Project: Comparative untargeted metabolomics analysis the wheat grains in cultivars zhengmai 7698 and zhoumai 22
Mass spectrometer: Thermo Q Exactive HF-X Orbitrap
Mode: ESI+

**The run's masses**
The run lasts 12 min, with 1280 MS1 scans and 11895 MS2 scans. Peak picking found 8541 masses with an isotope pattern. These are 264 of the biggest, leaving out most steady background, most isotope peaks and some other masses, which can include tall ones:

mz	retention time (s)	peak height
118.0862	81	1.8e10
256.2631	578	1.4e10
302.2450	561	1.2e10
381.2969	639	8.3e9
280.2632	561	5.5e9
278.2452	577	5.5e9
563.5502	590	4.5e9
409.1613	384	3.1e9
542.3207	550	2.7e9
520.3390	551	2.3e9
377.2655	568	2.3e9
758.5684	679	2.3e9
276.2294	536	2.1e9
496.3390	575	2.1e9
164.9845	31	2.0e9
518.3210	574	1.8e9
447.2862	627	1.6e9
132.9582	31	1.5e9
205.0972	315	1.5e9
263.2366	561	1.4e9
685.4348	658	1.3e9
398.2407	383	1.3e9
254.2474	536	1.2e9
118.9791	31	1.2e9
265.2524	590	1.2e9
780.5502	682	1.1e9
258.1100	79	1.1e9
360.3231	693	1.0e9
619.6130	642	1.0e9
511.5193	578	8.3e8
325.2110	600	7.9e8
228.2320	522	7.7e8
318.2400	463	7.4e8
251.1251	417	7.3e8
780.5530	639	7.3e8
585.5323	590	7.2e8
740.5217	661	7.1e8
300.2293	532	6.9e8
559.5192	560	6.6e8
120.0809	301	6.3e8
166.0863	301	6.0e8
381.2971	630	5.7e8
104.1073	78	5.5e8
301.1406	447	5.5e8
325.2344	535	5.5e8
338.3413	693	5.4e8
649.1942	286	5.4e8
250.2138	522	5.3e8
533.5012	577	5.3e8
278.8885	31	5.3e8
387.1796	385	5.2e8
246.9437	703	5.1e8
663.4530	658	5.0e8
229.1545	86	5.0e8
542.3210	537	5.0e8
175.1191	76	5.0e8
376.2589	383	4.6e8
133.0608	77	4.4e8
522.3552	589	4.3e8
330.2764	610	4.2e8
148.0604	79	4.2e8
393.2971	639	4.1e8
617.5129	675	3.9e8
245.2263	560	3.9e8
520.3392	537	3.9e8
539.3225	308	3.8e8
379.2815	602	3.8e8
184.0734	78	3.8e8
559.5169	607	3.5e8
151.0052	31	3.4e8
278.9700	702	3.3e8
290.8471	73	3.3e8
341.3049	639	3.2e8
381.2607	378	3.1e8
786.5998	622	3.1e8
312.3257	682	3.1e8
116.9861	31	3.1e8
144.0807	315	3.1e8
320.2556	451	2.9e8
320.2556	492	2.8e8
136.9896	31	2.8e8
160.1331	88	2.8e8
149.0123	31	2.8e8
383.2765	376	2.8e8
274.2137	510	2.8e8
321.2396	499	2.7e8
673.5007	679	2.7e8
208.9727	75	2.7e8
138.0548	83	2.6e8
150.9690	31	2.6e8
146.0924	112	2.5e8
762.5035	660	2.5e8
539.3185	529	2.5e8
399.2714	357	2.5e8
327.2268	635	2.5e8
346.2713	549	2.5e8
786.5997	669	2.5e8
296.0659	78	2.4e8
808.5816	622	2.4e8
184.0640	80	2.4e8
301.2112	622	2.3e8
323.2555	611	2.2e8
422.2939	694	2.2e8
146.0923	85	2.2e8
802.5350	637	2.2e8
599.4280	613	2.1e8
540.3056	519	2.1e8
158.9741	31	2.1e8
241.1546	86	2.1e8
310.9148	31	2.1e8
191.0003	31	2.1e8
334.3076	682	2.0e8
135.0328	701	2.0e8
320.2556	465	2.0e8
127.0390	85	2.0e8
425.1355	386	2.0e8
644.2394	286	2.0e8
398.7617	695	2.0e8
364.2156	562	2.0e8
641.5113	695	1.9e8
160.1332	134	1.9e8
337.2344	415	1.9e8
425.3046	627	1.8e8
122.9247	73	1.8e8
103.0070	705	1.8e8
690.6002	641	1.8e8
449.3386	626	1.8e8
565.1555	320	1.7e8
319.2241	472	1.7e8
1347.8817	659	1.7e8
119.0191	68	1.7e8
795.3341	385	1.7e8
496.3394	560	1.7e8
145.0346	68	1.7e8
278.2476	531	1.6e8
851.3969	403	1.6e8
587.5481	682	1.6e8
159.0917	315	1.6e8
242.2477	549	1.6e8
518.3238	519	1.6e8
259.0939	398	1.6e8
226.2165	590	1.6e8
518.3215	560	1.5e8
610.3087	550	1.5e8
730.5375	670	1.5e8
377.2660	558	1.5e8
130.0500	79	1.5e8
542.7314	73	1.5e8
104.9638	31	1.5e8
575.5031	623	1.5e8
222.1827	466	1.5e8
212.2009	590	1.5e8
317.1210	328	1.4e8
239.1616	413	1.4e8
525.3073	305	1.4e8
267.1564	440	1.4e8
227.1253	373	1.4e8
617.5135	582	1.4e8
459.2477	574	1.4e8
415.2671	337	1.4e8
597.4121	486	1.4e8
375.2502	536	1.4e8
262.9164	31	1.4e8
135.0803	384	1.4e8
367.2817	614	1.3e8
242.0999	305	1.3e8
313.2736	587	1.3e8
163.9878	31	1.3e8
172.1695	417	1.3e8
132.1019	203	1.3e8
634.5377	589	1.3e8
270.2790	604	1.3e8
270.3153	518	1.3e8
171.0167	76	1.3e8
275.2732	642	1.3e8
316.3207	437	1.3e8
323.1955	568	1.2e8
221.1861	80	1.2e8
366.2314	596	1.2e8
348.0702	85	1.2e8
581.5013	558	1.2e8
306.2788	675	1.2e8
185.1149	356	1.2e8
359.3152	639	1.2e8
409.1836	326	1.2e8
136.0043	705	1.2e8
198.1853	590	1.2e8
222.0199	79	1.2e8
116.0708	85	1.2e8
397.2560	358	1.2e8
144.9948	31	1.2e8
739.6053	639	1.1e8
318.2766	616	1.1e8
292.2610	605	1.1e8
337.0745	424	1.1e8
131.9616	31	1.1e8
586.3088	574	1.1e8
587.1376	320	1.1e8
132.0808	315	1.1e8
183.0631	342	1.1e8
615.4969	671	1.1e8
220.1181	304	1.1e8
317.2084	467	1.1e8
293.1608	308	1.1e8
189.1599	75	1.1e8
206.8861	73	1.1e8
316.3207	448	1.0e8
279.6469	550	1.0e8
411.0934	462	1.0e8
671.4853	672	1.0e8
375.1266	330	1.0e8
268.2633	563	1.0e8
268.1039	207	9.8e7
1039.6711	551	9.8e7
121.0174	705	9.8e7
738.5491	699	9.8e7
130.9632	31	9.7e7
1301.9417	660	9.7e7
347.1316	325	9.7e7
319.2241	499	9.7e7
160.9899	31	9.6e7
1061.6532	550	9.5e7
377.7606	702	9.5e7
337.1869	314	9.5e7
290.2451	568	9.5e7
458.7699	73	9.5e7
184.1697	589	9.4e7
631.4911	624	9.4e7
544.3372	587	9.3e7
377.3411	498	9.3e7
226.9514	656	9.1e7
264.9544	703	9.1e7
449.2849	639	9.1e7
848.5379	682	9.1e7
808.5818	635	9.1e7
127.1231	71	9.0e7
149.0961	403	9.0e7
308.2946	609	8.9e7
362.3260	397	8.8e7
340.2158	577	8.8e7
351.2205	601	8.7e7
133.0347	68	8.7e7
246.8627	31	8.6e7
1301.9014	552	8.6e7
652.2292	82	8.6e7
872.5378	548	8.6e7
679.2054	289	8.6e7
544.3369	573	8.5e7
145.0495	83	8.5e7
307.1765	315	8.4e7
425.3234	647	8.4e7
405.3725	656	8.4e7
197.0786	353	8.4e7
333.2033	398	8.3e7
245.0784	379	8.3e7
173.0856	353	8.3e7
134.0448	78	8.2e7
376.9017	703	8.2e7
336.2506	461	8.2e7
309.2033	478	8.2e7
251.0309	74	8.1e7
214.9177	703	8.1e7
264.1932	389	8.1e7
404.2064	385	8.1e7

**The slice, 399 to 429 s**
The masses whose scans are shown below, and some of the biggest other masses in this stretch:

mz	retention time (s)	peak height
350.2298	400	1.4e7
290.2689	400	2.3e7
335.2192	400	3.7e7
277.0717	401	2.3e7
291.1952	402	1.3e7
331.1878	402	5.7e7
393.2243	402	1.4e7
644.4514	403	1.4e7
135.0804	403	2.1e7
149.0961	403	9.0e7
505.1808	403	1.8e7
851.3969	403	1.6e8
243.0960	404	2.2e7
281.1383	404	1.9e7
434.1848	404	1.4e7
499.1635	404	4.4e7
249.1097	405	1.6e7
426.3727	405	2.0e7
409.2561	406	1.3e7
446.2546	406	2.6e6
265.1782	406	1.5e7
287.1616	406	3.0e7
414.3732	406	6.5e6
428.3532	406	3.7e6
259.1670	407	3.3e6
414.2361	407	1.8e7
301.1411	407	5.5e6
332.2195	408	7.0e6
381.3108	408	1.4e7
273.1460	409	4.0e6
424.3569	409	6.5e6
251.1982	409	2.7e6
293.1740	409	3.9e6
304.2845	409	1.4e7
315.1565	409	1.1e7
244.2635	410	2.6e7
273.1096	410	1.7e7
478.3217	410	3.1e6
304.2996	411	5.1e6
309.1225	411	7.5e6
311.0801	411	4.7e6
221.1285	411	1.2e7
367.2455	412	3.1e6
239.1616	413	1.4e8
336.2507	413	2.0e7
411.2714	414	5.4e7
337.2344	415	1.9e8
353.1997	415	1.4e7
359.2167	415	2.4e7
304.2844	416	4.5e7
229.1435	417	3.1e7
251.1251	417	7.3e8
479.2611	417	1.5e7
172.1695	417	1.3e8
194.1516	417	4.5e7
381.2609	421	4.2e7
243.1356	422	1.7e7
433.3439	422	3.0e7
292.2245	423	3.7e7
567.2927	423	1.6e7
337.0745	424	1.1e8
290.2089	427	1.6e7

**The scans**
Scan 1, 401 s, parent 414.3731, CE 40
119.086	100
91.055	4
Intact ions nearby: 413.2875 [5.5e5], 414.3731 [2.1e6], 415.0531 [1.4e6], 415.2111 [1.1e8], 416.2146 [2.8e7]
Best ion formula, uncertain: C28H48NO+. (p = 0.78).
Assigned peaks:
- 119.086 C9H11+
- 91.055 C7H7+

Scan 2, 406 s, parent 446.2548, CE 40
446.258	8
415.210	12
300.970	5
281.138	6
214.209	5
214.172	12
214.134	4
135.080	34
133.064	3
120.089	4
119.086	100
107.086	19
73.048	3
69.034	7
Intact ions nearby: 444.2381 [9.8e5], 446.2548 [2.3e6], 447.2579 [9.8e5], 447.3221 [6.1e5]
C25H36NO6+; most likely C25H32O6 as [M+NH4]+. No structure assigned. (p = 0.88).
Assigned peaks:
- 446.258 C25H36NO6+ precursor
- 281.138 C15H21O5+ (loss of C10H15NO)
- 214.172 C16H22+•
- 135.080 C9H11O+
- 119.086 C9H11+
- 107.086 C8H11+
- 69.034 C4H5O+
Candidates for C25H32O6 [M+NH4]+, with the chance of each:
- 0.13 Cc1ccc(C2OC(C(O)CO)C3OC(c4ccc(C)c(C)c4)OC(C)C3O2)cc1C
- 0.09 Cc1ccc(C2OC3COC(c4ccc(C(C)C)cc4)OC3C(C(O)CO)O2)cc1C
- 0.05 Cc1ccc(C2OCC3OC(c4ccc(C(C)C)cc4)OC(C(O)CO)C3O2)cc1C
- 0.73 other

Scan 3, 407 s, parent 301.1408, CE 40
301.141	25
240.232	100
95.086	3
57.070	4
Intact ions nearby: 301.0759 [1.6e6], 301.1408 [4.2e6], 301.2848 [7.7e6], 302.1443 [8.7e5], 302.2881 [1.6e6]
Best ion formula, uncertain: C16H22NaO4+. This scan alone may not settle the call. Some main peaks are unassigned, so the spectrum may be mixed. The spectrum may be mixed.

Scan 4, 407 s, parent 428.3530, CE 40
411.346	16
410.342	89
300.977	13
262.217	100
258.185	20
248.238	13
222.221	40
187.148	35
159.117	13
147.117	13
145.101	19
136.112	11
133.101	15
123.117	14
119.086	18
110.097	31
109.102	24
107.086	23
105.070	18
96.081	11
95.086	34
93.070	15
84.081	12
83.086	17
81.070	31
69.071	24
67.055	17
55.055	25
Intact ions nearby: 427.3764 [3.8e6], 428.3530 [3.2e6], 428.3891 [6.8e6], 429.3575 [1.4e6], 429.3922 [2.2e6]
Best ion formula, uncertain: C28H46NO2+. This scan alone may not settle the call. (p = 0.79) The spectrum may be mixed.
Assigned peaks:
- 410.342 C28H44NO+ (loss of H2O)
- 262.217 C17H28NO+ (loss of C11H18O)
- 258.185 C17H24NO+ (loss of C11H22O)
- 248.238 C17H30N+ (loss of C11H16O2)
- 222.221 C15H28N+
- 187.148 C14H19+
- 159.117 C12H15+
- 147.117 C11H15+
- 145.101 C11H13+
- 136.112 C9H14N+
- 133.101 C10H13+
- 123.117 C9H15+
- 119.086 C9H11+
- 110.097 C7H12N+
- 109.102 C8H13+
- 107.086 C8H11+
- 105.070 C8H9+
- 96.081 C6H10N+
- 95.086 C7H11+
- 93.070 C7H9+
- 84.081 C5H10N+
- 83.086 C6H11+
- 81.070 C6H9+
- 69.071 C5H9+
- 67.055 C5H7+
- 55.055 C4H7+

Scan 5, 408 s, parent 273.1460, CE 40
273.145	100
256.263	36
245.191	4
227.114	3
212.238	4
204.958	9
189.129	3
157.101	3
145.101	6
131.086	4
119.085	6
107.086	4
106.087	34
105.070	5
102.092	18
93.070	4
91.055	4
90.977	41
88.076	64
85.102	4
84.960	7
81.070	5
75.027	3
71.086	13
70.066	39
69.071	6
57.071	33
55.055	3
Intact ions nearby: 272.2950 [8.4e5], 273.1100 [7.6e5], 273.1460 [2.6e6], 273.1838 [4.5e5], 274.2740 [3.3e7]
Precursor loses C8H13NO5 to 70.066. Small ions: 145.101 C11H13+, 131.086 C10H11+, 119.085 C9H11+, 107.086 C8H11+, 106.087 C4H12NO2+, 105.070 C8H9+, 102.092 C5H12NO+, 93.070 C7H9+, 91.055 C7H7+, 88.076 C4H10NO+, 85.102 C6H13+, 81.070 C6H9+, 71.086 C5H11+, 70.066 C4H8N+, 69.071 C5H9+, 57.071 C4H9+, 55.055 C4H7+. Commonly read as 70.066 (proline immonium), though other structures fit.

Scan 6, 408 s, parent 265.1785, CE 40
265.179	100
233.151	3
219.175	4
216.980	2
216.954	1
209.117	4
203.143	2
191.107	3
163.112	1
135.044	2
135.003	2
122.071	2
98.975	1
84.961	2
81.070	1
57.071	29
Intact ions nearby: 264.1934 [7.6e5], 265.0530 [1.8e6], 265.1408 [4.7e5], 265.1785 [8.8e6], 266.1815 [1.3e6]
Precursor loses CH2O2 to 219.175, C4H8 to 209.117. Small ions: 122.071 C6H8N3+, 57.071 C4H9+. Candidate ion formulas, none certain: C16H25O3+, score 0.33.

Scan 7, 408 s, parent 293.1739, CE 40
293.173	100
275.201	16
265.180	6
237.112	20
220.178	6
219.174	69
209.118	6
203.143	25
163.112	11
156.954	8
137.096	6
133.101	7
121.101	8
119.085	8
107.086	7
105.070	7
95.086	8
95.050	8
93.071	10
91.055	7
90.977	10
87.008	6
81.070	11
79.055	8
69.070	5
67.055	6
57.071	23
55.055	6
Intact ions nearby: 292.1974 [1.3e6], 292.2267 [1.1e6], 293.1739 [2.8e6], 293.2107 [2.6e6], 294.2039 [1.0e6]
Precursor loses C2H2O3 to 219.174. Candidate ion formulas, none certain: C17H25O4+, score 0.68. Top candidate: [M+H]+ of C17H24O4. Under C17H25O4+: assigned product ions: 265.180 C16H25O3+, 237.112 C13H17O4+, 219.174 C15H23O+, 209.118 C12H17O3+, 203.143 C14H19O+, 163.112 C11H15O+, 137.096 C9H13O+, 133.101 C10H13+, 121.101 C9H13+, 119.085 C9H11+, 107.086 C8H11+, 105.070 C8H9+, 95.086 C7H11+, 95.050 C6H7O+, 93.071 C7H9+, 91.055 C7H7+, 87.008 C3H3O3+, 81.070 C6H9+, 79.055 C6H7+, 69.070 C5H9+, 67.055 C5H7+, 57.071 C4H9+, 55.055 C4H7+. The spectrum may be mixed.

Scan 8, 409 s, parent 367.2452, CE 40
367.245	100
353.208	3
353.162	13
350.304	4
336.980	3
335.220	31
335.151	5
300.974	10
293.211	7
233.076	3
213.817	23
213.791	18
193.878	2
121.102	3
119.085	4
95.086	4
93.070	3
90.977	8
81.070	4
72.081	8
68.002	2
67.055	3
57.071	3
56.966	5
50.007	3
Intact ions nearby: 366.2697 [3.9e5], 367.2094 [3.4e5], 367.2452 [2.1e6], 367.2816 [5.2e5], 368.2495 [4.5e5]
Precursor loses CH4O to 335.220. Small ions: 121.102 C9H13+, 119.085 C9H11+, 95.086 C7H11+, 93.070 C7H9+, 81.070 C6H9+, 72.081 C4H10N+, 67.055 C5H7+, 57.071 C4H9+.

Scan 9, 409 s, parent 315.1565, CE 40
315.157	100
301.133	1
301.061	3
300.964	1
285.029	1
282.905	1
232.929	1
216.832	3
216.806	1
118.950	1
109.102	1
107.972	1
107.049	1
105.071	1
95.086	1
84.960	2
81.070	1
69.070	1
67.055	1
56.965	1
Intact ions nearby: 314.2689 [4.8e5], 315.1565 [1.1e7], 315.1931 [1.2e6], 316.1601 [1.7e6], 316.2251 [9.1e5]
The ion is C17H24NaO4+. Another ion of the same compound would help confirm this.

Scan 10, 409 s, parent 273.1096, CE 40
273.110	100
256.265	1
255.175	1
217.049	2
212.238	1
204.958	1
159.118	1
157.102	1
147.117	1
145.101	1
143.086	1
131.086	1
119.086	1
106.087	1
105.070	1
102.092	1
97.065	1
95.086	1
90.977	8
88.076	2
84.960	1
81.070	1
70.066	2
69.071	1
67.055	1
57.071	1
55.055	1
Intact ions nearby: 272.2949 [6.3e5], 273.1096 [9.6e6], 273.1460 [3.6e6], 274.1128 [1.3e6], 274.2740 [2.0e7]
Precursor loses C4H8 to 217.049. Small ions: 159.118 C12H15+, 147.117 C11H15+, 145.101 C11H13+, 143.086 C11H11+, 131.086 C10H11+, 119.086 C9H11+, 106.087 C4H12NO2+, 105.070 C8H9+, 102.092 C5H12NO+, 97.065 C6H9O+, 95.086 C7H11+, 88.076 C4H10NO+, 81.070 C6H9+, 70.066 C4H8N+, 69.071 C5H9+, 67.055 C5H7+, 57.071 C4H9+, 55.055 C4H7+. Commonly read as 70.066 (proline immonium), though other structures fit.

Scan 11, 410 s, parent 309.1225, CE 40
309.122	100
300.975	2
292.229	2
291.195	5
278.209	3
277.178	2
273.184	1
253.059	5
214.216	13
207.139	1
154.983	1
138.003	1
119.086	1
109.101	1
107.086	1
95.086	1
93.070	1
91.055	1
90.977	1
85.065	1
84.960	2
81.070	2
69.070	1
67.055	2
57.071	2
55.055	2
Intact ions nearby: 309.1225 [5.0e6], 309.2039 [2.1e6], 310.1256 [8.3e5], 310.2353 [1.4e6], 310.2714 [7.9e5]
Small ions: 119.086 C9H11+, 109.101 C8H13+, 107.086 C8H11+, 95.086 C7H11+, 93.070 C7H9+, 91.055 C7H7+, 85.065 C5H9O+, 81.070 C6H9+, 69.070 C5H9+, 67.055 C5H7+, 57.071 C4H9+, 55.055 C4H7+.

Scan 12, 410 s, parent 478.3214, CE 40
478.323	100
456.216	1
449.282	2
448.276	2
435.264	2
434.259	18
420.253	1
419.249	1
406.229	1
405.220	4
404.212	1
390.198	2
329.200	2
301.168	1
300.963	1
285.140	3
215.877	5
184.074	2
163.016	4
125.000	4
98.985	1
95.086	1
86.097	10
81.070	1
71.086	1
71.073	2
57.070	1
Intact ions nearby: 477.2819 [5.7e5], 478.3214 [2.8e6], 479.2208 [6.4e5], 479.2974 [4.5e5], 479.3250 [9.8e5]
[M+H]+ of C33H39N3; best candidate, uncertain: CCN=C1C=CC(=C(c2ccc(N(CC)CC)cc2)c2ccc(N(CC)CC)cc2)c2ccccc21. (p = 0.69).
Assigned peaks:
- 478.323 C33H40N3+ precursor
- 449.282 C31H35N3+•
- 448.276 C31H34N3+ (loss of C2H6)
- 434.259 C30H32N3+ (loss of C3H8)
- 419.249 C30H31N2+ (loss of C3H9N)
- 329.200 C23H25N2+ (loss of C10H15N)
- 285.140 C20H17N2+ (loss of C13H23N)
- 86.097 C5H12N+
- 57.070 C4H9+
Candidates for C33H39N3 [M+H]+, with the chance of each:
- 0.69 CCN=C1C=CC(=C(c2ccc(N(CC)CC)cc2)c2ccc(N(CC)CC)cc2)c2ccccc21
- 0.31 other

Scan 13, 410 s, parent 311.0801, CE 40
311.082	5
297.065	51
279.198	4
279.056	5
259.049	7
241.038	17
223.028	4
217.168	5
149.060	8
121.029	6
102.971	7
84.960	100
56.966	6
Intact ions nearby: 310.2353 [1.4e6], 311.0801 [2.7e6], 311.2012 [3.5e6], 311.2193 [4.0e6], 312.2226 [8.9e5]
Probably not a sample metabolite as such: calcium adduct ion, CaC13H19O6+. (p = 0.69) The spectrum may be mixed.

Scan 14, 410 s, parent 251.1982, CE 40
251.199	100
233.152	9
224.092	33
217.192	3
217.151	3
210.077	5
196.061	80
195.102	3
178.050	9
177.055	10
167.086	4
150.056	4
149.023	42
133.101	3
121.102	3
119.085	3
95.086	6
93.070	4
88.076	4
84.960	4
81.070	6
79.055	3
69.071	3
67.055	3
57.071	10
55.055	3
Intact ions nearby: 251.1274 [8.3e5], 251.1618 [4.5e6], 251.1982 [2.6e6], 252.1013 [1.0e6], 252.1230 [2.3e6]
Small ions: 88.076 C4H10NO+, 57.071 C4H9+. The spectrum may be mixed.

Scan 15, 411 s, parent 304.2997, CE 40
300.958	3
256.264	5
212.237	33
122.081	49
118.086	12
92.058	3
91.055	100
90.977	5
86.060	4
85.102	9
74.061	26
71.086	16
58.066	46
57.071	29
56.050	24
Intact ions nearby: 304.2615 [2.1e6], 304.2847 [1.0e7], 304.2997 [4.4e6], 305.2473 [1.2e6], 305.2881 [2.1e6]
Tentatively Benzododecinium, CCCCCCCCCCCC[N+](C)(C)Cc1ccccc1 or a related isomer (C21H38N, [M]+). (p = 0.58) Likely class: Benzene and substituted derivatives. The spectrum may be mixed.
Assigned peaks:
- 212.237 C14H30N+ (loss of C7H8)
- 91.055 C7H7+
- 85.102 C6H13+
- 71.086 C5H11+
- 58.066 C3H8N+
- 57.071 C4H9+
- 56.050 C3H6N+

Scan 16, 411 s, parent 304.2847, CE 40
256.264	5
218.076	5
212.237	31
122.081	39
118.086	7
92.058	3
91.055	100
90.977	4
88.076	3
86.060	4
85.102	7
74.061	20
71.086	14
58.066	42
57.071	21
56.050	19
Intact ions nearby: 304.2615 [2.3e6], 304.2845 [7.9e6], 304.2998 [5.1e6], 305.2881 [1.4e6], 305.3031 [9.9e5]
Tentatively N,N-bis(2-hydroxyethyl)tridecan-1-amine oxide, CCCCCCCCCCCCC[N+]([O-])(CCO)CCO or a related isomer (C17H37NO3, [M+H]+). (p = 0.53).
Assigned peaks:
- 256.264 C16H34NO+ (loss of CH4O2)
- 212.237 C14H30N+ (loss of C3H8O3)
- 122.081 C4H12NO3+ (loss of C13H26)
- 118.086 C5H12NO2+ (loss of C12H26O)
- 91.055 C7H7+
- 85.102 C6H13+
- 74.061 C3H8NO+
- 71.086 C5H11+
- 58.066 C3H8N+
- 57.071 C4H9+
- 56.050 C3H6N+

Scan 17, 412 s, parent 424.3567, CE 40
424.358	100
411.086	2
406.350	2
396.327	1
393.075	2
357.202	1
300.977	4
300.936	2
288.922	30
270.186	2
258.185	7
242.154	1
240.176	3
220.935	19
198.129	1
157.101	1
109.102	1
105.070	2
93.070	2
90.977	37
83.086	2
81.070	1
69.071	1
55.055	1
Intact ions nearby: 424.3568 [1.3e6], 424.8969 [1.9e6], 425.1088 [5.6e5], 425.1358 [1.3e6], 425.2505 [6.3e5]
The ion is C29H46NO+. Another ion of the same compound would help confirm this. The spectrum may be mixed.

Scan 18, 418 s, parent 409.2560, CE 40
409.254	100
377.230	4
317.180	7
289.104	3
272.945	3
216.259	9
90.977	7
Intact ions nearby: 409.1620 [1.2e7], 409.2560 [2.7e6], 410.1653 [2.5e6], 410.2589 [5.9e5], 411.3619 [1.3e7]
Best ion formula, uncertain: C21H38NaO6+. Another ion of the same compound would help confirm this. The spectrum may be mixed.

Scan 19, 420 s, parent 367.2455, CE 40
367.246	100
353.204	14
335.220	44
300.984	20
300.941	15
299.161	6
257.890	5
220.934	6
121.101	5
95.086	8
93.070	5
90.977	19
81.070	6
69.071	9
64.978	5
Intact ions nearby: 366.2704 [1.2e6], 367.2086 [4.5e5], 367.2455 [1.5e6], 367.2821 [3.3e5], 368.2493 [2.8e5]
Best ion formula, uncertain: C19H36NaO5+. Another ion of the same compound would help confirm this.

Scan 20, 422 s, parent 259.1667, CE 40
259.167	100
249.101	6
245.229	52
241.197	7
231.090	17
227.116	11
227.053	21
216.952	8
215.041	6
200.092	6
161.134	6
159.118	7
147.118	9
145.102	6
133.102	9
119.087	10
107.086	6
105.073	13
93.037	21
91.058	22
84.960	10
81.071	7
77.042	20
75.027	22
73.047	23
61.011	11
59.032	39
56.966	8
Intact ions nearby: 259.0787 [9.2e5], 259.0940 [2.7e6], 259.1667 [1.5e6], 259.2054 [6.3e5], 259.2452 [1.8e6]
Best ion formula, uncertain: C15H24NaO2+. Another ion of the same compound would help confirm this. Some main peaks are unassigned, so the spectrum may be mixed. The spectrum may be mixed.

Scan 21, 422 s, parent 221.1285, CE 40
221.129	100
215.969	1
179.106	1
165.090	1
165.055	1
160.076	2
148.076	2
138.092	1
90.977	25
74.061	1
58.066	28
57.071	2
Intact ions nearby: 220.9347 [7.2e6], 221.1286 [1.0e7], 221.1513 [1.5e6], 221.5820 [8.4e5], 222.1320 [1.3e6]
[M+H]+ of C12H16N2O2; best candidate, uncertain: O=c1cccc2n1CC1CC2CN(CO)C1. (p = 0.51) The spectrum may be mixed.
Assigned peaks:
- 221.129 C12H17N2O2+ precursor
- 179.106 C11H15O2+ (loss of CH2N2)
- 160.076 C10H10NO+ (loss of C2H7NO)
- 148.076 C9H10NO+ (loss of C3H7NO)
- 74.061 C3H8NO+ (loss of C9H9NO)
- 58.066 C3H8N+ (loss of C9H9NO2)
- 57.071 C4H9+ (loss of C8H8N2O2)
Candidates for C12H16N2O2 [M+H]+, with the chance of each:
- 0.51 O=c1cccc2n1CC1CC2CN(CO)C1
- 0.06 CN1CC2CC(C1)C(O)n1c2cccc1=O
- 0.43 other

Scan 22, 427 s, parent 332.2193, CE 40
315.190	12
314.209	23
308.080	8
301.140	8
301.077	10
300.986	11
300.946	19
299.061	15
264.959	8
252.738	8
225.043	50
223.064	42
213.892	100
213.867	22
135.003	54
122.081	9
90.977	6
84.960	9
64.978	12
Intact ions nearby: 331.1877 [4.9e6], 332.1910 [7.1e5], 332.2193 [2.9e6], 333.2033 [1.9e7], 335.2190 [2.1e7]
Reads as metal adduct ion. (p = 0.81)

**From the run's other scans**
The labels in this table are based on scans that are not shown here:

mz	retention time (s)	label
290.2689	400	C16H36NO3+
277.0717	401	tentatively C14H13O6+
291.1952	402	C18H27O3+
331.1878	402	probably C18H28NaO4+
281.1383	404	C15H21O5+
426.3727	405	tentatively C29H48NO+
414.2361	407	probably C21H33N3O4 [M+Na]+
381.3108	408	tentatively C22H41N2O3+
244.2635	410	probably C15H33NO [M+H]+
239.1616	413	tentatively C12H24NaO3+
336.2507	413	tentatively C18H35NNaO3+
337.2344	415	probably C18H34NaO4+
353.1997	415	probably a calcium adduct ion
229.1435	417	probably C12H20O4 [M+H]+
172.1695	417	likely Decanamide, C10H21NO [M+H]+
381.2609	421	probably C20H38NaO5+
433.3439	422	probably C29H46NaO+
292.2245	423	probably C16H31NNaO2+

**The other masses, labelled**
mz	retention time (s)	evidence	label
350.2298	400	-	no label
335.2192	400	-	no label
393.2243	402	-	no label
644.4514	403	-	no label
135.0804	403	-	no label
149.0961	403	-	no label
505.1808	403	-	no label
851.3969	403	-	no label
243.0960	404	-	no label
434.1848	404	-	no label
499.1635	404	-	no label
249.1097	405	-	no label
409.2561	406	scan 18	tentatively C21H38NaO6+ (the spectrum may be mixed)
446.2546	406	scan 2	probably C25H32O6 [M+NH4]+
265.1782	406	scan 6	no label
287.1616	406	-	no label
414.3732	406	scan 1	tentatively C28H48NO+
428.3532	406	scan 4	tentatively C28H46NO2+ (the spectrum may be mixed)
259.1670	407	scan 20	tentatively C15H24NaO2+ (the spectrum may be mixed)
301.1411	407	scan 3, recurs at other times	tentatively C16H22NaO4+ (the spectrum may be mixed) (perhaps background, or a peak's tail)
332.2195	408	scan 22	probably a metal adduct ion
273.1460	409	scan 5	no label
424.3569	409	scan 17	probably C29H46NO+ (the spectrum may be mixed)
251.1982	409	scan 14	no label
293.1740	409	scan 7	no label
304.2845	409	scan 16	tentatively N,N-bis(2-hydroxyethyl)tridecan-1-amine oxide or an isomer, C17H37NO3 [M+H]+, usually a lab contaminant
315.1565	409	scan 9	probably C17H24NaO4+
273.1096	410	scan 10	no label
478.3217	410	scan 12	tentatively CCN=C1C=CC(=C(c2ccc(N(CC)CC)cc2)c2ccc(N(CC)CC)cc2)c2ccccc21, C33H39N3 [M+H]+, usually a lab contaminant
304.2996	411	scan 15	tentatively Benzododecinium or an isomer, C21H38N [M]+ (the spectrum may be mixed), usually a lab contaminant
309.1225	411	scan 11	no label
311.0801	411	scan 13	probably a calcium adduct ion
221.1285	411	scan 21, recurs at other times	tentatively O=c1cccc2n1CC1CC2CN(CO)C1, C12H16N2O2 [M+H]+ (the spectrum may be mixed) (perhaps background, or a peak's tail)
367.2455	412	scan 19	tentatively C19H36NaO5+
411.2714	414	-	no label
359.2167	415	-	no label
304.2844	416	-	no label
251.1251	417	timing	probably [M+Na]+ of the molecule that gives 229.1435 (C12H20O4)
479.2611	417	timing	probably [2M+Na]+ of the molecule that gives 229.1435 (C12H20O4)
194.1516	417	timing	probably [M+Na]+ of the molecule that gives 172.1695 (likely Decanamide)
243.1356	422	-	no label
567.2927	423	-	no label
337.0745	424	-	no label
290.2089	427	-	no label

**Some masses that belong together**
- At 417 s, 3 masses probably come from one molecule, C12H20O4: 229.1435 [M+H]+, 251.1251 [M+Na]+ and 479.2611 [2M+Na]+.
- At 417 s, 2 masses probably come from one molecule, likely Decanamide (C10H21NO): 172.1695 [M+H]+ and 194.1516 [M+Na]+.